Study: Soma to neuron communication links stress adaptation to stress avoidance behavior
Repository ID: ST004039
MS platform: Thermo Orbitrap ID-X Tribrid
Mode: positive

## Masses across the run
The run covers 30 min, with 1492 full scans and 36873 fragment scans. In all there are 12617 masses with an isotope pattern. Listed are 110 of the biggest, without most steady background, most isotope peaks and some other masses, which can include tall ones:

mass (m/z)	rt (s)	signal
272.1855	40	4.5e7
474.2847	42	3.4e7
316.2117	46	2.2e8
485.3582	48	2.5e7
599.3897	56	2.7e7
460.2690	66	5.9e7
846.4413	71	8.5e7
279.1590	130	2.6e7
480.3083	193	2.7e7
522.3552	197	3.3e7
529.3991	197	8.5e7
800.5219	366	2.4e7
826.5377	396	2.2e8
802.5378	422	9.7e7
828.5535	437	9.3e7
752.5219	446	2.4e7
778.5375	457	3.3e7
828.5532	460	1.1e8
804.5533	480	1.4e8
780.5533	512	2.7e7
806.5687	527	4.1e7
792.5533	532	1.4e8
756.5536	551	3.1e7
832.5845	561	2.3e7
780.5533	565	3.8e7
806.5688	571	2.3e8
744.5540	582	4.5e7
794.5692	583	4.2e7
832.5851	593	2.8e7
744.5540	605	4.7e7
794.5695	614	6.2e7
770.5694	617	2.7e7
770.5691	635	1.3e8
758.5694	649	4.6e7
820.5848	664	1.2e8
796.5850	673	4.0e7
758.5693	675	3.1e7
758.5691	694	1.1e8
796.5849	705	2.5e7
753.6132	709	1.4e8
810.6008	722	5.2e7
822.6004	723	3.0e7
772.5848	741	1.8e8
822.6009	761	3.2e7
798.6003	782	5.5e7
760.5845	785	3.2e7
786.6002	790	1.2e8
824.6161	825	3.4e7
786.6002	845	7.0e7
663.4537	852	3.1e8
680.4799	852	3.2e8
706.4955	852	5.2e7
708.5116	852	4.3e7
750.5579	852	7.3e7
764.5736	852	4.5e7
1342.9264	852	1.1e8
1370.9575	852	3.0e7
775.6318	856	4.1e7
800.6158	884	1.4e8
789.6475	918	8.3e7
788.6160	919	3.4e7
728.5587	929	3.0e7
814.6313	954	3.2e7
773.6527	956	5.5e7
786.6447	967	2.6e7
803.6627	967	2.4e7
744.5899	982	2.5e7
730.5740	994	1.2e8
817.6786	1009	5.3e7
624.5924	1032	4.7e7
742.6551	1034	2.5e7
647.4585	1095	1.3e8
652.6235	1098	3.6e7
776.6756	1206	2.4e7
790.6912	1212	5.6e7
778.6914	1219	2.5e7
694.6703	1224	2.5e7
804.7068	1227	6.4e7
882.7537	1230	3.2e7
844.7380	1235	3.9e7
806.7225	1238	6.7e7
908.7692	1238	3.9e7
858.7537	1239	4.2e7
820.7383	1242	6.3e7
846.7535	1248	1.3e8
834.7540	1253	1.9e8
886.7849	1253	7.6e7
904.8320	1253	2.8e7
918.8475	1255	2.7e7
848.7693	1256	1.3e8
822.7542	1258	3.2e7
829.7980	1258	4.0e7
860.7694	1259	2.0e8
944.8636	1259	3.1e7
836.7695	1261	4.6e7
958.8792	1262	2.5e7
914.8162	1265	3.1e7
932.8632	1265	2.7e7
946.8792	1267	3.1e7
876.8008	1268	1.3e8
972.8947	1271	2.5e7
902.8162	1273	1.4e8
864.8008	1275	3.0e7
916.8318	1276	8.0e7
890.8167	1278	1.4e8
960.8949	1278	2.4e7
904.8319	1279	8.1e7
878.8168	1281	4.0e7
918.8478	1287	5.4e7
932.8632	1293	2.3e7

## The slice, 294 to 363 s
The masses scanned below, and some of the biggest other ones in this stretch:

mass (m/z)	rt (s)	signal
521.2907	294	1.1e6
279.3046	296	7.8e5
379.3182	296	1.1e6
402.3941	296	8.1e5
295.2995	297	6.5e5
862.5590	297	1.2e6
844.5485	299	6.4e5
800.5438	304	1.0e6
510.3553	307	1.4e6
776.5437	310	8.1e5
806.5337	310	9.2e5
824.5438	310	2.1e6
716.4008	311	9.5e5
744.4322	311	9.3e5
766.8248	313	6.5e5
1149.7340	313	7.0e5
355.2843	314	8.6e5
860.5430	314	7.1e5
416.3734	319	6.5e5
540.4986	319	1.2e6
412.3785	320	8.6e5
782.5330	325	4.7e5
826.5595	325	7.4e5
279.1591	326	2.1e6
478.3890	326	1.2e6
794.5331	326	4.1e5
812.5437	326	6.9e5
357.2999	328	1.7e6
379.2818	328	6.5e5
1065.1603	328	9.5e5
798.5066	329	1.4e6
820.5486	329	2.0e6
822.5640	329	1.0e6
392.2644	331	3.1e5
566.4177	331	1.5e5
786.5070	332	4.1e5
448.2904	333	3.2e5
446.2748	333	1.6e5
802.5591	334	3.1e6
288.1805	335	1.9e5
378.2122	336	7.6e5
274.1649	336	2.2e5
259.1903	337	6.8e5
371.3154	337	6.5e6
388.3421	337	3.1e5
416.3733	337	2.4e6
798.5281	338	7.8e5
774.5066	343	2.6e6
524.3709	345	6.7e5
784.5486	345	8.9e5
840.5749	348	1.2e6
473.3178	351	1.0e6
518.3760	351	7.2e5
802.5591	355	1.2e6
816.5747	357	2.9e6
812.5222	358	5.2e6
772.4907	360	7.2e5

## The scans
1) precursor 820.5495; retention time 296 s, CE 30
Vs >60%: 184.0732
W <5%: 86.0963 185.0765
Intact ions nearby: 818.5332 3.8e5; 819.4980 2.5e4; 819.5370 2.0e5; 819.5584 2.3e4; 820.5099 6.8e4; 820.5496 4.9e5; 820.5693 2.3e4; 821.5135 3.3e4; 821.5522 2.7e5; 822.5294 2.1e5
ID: Probably PC 38:7;O, C46H78NO9P, as [M+H]+.
Peaks: 184.0732 = C5H15NO4P+

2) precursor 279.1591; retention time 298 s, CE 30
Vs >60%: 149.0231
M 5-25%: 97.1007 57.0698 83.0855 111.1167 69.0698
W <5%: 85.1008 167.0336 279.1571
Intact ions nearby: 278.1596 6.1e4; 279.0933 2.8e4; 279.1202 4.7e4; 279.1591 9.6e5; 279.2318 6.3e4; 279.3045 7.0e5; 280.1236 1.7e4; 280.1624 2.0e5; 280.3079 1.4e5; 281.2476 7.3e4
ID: C16H23O4+; most likely C16H22O4 as [M+H]+. No structure assigned. Class: Benzene and substituted derivatives.
Peaks: 57.0698 = C4H9+ | 69.0698 = C5H9+ | 83.0855 = C6H11+ | 97.1007 = C7H13+ | 111.1167 = C8H15+ | 149.0231 = C8H5O3+ | 279.1571 = C16H23O4+ precursor

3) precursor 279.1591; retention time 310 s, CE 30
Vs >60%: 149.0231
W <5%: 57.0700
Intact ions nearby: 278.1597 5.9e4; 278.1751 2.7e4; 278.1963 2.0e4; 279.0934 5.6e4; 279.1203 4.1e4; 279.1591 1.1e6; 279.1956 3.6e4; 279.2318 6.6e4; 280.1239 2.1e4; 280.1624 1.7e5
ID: [M+H]+ of C16H22O4; a weak lead is Dibutyl phthalate, CCCCOC(=O)c1ccccc1C(=O)OCCCC or something close to it. Class: Benzene and substituted derivatives.
Structure candidates for C16H22O4 [M+H]+, most likely first: 43% Dibutyl phthalate, CCCCOC(=O)c1ccccc1C(=O)OCCCC | 11% Diisobutyl phthalate, CC(C)COC(=O)c1ccccc1C(=O)OCC(C)C | 8% Octyl hydrogen phthalate, CCCCCCCCOC(=O)c1ccccc1C(=O)O | 38% other
Peaks: 57.0700 = C4H9+ | 149.0231 = C8H5O3+

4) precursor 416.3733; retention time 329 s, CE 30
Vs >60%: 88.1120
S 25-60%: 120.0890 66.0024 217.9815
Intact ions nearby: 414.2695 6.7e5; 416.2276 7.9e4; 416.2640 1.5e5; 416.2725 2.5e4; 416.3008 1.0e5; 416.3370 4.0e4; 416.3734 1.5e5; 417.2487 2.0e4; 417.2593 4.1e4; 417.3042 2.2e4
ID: Composition C24H50NO4+; not identified further. Some main peaks are unassigned, so the spectrum may be mixed. The spectrum may be mixed.

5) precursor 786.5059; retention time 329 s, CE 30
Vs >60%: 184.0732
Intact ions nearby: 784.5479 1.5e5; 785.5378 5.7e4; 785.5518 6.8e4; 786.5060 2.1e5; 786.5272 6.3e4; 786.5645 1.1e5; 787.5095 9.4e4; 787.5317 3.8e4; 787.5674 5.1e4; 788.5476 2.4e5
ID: Tentative composition C45H73NO8P+. Class: Glycerophospholipids.
Peaks: 184.0732 = C5H15NO4P+

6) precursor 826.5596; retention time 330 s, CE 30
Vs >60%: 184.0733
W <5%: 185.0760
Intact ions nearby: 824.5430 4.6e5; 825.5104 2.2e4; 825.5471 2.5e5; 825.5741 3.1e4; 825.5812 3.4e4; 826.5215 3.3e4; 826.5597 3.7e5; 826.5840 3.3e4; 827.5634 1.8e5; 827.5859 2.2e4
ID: Tentative composition C45H81NO10P+. Class: Glycerophospholipids.
Structure candidates for C45H80NO10P [M+H]+, most likely first: 13% CCCCCCCCCCCCCCCCC(=O)OCC(COP(=O)([O-])OCC[N+](C)(C)C)OC(=O)CCCC=CCC1C=CC(=O)C1C=CC(O)CCCCC | 7% CCCCCCCCCCCCCCCCC(=O)OC(COC(=O)CCCC=CCC1C=CC(=O)C1C=CC(O)CCCCC)COP(=O)([O-])OCC[N+](C)(C)C | 80% other
Peaks: 184.0733 = C5H15NO4P+

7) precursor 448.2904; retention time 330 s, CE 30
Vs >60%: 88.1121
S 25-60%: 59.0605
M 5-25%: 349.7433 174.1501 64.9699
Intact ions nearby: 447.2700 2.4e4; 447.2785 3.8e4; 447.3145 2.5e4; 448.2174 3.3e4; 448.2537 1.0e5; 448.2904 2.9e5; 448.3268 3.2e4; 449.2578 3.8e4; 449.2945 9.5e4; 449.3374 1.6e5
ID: By mass alone: 88.1121 C5H14N+, 59.0605 C2H7N2+. No formula scored well. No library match.

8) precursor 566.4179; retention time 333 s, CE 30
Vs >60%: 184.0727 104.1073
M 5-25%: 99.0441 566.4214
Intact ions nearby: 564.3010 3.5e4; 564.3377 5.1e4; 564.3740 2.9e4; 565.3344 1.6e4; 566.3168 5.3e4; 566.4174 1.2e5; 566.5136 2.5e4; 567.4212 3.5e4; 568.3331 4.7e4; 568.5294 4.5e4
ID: Composition C29H61NO7P+; not identified further. Class: Glycerophospholipids.
Peaks: 99.0441 = C5H7O2+ | 104.1073 = C5H14NO+ | 184.0727 = C5H15NO4P+ | 566.4214 = C29H61NO7P+ precursor

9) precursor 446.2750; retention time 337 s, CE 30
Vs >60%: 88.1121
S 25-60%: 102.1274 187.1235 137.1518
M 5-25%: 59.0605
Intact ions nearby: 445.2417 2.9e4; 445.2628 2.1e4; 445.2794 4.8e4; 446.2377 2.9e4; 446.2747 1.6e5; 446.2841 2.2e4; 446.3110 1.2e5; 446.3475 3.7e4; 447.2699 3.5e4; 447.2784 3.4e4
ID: By mass alone: 102.1274 C6H16N+, 88.1121 C5H14N+, 59.0605 C2H7N2+. No formula scored well. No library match. The spectrum may be mixed.

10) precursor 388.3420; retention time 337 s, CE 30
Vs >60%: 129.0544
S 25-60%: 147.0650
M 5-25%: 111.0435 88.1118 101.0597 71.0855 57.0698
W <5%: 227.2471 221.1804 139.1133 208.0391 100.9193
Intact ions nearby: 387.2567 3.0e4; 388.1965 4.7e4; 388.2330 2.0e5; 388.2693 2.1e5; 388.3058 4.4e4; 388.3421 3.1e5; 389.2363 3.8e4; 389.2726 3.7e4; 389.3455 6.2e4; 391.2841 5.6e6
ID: Best structure, with high confidence: Di(2-ethylhexyl) adipate, CCCCC(CC)COC(=O)CCCCC(=O)OCC(CC)CCCC (C22H42O4, [M+NH4]+). Class: Fatty Acyls.
Structure candidates for C22H42O4 [M+NH4]+, most likely first: 91% Di(2-ethylhexyl) adipate, CCCCC(CC)COC(=O)CCCCC(=O)OCC(CC)CCCC | 9% other
Peaks: 57.0698 = C4H9+ from *CCCC | 71.0855 = C5H11+ | 101.0597 = C5H9O2+ | 111.0435 = C6H7O2+ | 129.0544 = C6H9O3+ | 147.0650 = C6H11O4+

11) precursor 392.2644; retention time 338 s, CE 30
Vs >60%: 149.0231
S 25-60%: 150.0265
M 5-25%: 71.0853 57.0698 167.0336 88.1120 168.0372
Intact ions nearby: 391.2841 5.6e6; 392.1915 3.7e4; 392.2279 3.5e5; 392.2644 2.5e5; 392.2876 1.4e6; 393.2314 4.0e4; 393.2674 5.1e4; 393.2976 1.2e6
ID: Tentative composition C19H38NO7+. This ion alone may not settle the call. The spectrum may be mixed.
Peaks: 57.0698 = C4H9+ | 71.0853 = C5H11+ | 88.1120 = C5H14N+ | 149.0231 = C8H5O3+ | 167.0336 = C8H7O4+

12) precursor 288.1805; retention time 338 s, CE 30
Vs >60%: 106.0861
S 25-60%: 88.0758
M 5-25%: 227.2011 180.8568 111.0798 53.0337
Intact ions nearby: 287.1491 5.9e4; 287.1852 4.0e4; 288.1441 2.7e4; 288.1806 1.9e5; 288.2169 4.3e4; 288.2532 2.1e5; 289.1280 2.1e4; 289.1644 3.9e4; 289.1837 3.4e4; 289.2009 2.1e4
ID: Composition C14H26NO5+; not identified further. A better scan would help confirm this. The spectrum may be mixed.
Peaks: 88.0758 = C4H10NO+ | 106.0861 = C4H12NO2+ | 111.0798 = C7H11O+

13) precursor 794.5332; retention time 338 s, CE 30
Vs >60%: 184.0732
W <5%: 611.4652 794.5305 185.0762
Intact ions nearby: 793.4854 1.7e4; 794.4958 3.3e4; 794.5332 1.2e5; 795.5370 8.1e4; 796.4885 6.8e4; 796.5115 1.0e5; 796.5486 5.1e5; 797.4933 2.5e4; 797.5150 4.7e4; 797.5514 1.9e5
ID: Probably PC 36:6;O, C44H76NO9P, as [M+H]+.
Peaks: 184.0732 = C5H15NO4P+ | 794.5305 = C44H77NO9P+ precursor

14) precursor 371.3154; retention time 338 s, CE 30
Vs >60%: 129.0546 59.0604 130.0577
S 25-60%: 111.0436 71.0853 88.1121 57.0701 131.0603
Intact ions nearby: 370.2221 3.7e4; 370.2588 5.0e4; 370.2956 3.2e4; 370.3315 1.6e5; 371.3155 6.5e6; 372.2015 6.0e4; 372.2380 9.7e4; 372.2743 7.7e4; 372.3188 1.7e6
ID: Comes out with scan 10, and the two masses fit one molecule, C22H42O4, as [M+NH4]+ there and [M+H]+ here. That would make the ion C22H43O4+.
Peaks: 57.0701 = C4H9+ | 71.0853 = C5H11+ | 111.0436 = C6H7O2+ | 129.0546 = C6H9O3+

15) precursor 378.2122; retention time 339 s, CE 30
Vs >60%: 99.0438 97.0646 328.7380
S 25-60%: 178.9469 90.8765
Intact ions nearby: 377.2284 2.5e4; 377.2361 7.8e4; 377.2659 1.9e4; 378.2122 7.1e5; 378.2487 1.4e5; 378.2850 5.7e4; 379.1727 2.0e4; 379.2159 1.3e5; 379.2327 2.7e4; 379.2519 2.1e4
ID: Tentative composition C17H32NO8+.
Peaks: 97.0646 = C6H9O+ | 99.0438 = C5H7O2+

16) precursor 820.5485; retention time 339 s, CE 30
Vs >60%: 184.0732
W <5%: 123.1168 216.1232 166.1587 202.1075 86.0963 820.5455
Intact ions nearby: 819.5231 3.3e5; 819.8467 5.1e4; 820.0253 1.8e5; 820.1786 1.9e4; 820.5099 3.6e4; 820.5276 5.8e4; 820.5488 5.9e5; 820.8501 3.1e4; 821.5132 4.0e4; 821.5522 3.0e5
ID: Probably PC 38:7;O, C46H78NO9P, as [M+H]+.
Peaks: 123.1168 = C9H15+ | 184.0732 = C5H15NO4P+ | 820.5455 = C46H79NO9P+ precursor

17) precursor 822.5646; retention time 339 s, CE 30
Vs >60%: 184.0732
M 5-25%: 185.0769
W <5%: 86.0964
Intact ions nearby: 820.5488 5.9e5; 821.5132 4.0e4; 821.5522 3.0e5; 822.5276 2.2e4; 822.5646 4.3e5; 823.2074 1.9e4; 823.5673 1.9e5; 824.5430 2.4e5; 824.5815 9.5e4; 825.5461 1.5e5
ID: C46H81NO9P+; most likely C46H80NO9P as [M+H]+. No structure assigned. Class: Glycerophospholipids.
Peaks: 184.0732 = C5H15NO4P+

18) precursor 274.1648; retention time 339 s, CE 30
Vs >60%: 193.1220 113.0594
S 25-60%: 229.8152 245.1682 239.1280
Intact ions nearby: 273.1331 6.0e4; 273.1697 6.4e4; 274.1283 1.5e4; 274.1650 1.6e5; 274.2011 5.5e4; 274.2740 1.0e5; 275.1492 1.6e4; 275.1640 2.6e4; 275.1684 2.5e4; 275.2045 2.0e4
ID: Tentative composition C13H24NO5+. The spectrum may be mixed.
Peaks: 113.0594 = C6H9O2+ | 193.1220 = C12H17O2+ | 239.1280 = C13H19O4+ (loss of H2O + NH3)

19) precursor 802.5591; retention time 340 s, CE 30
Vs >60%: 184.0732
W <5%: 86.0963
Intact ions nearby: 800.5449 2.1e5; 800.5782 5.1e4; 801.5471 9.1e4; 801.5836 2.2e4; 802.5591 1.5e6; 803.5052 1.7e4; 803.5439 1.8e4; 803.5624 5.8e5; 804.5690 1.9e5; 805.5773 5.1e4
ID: Tentative composition C43H81NO10P+.
Peaks: 184.0732 = C5H15NO4P+

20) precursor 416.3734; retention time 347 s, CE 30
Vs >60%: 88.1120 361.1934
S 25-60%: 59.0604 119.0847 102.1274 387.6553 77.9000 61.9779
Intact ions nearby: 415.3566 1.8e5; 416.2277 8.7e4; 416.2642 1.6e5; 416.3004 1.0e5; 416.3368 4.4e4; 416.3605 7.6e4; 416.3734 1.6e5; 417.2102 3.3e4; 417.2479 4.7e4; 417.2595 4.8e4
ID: Tentative composition C24H50NO4+. Some main peaks are unassigned, so the spectrum may be mixed. The spectrum may be mixed.

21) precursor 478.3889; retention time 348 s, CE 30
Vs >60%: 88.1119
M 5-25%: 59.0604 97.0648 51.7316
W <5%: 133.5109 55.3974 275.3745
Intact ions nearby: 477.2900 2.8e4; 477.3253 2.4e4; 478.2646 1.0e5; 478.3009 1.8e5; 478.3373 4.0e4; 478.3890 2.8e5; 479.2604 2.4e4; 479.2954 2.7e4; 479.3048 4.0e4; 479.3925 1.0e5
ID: Tentative composition C29H52NO4+. The spectrum may be mixed.
Peaks: 88.1119 = C5H14N+ | 97.0648 = C6H9O+

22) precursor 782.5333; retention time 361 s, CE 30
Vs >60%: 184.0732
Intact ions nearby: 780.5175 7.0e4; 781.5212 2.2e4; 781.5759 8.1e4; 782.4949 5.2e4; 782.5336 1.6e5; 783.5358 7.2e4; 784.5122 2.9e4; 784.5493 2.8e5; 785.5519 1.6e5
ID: Tentative composition C43H77NO9P+.
Peaks: 184.0732 = C5H15NO4P+

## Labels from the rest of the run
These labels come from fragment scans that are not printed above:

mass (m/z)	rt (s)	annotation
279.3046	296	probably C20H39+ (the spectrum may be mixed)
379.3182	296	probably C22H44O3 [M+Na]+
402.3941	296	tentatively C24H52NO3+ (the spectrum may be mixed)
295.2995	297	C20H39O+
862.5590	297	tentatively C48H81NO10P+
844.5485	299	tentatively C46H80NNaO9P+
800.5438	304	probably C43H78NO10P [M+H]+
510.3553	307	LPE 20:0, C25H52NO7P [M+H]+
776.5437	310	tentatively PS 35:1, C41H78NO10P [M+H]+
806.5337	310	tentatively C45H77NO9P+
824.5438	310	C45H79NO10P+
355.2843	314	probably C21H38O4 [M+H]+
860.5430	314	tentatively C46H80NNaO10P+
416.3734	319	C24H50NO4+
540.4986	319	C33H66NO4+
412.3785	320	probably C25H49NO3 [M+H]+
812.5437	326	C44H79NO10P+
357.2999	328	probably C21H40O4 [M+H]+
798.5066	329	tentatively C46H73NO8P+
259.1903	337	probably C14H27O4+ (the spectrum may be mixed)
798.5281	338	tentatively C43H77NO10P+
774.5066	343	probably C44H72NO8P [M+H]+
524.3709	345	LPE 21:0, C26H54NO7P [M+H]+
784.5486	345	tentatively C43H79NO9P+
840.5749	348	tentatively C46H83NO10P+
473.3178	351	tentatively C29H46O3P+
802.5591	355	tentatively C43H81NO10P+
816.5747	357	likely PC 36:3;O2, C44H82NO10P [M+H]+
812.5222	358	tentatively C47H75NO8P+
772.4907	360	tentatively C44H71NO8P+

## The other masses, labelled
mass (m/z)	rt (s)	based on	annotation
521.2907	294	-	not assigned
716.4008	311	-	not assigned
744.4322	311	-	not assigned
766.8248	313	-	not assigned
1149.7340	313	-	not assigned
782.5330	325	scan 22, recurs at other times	tentatively C43H77NO9P+ (perhaps background, or a peak's tail)
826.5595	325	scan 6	tentatively C45H81NO10P+
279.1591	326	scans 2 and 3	tentatively Dibutyl phthalate or an isomer, C16H22O4 [M+H]+, usually a lab contaminant
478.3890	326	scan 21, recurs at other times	tentatively C29H52NO4+ (the spectrum may be mixed) (perhaps background, or a peak's tail)
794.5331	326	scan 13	likely PC 36:6;O, C44H76NO9P [M+H]+
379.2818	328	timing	probably [M+Na]+ of the molecule that gives 357.2999 (C21H40O4)
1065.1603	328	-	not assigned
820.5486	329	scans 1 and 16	likely PC 38:7;O, C46H78NO9P [M+H]+
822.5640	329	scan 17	probably C46H80NO9P [M+H]+
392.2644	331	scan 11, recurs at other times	tentatively C19H38NO7+ (the spectrum may be mixed) (perhaps background, or a peak's tail)
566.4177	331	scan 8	C29H61NO7P+
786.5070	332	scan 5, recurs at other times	tentatively C45H73NO8P+ (perhaps background, or a peak's tail)
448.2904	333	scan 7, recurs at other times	not assigned (perhaps background, or a peak's tail)
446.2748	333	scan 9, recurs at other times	not assigned (perhaps background, or a peak's tail)
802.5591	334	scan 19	tentatively C43H81NO10P+
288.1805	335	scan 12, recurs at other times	probably C14H26NO5+ (the spectrum may be mixed) (perhaps background, or a peak's tail)
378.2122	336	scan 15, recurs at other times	tentatively C17H32NO8+ (perhaps background, or a peak's tail)
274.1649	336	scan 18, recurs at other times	tentatively C13H24NO5+ (the spectrum may be mixed) (perhaps background, or a peak's tail)
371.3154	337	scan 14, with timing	probably [M+H]+ of the molecule that gives 388.3421 (Di(2-ethylhexyl) adipate), usually a lab contaminant
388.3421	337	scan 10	Di(2-ethylhexyl) adipate, C22H42O4 [M+NH4]+, usually a lab contaminant
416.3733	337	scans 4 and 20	probably C24H50NO4+ (the spectrum may be mixed)
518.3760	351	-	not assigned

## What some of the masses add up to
- At 328 s, 2 masses probably come from one molecule, C21H40O4: 357.2999 [M+H]+ and 379.2818 [M+Na]+.
- At 337 s, 2 masses probably come from one molecule, Di(2-ethylhexyl) adipate (C22H42O4), usually a lab contaminant: 388.3421 [M+NH4]+ and 371.3154 [M+H]+.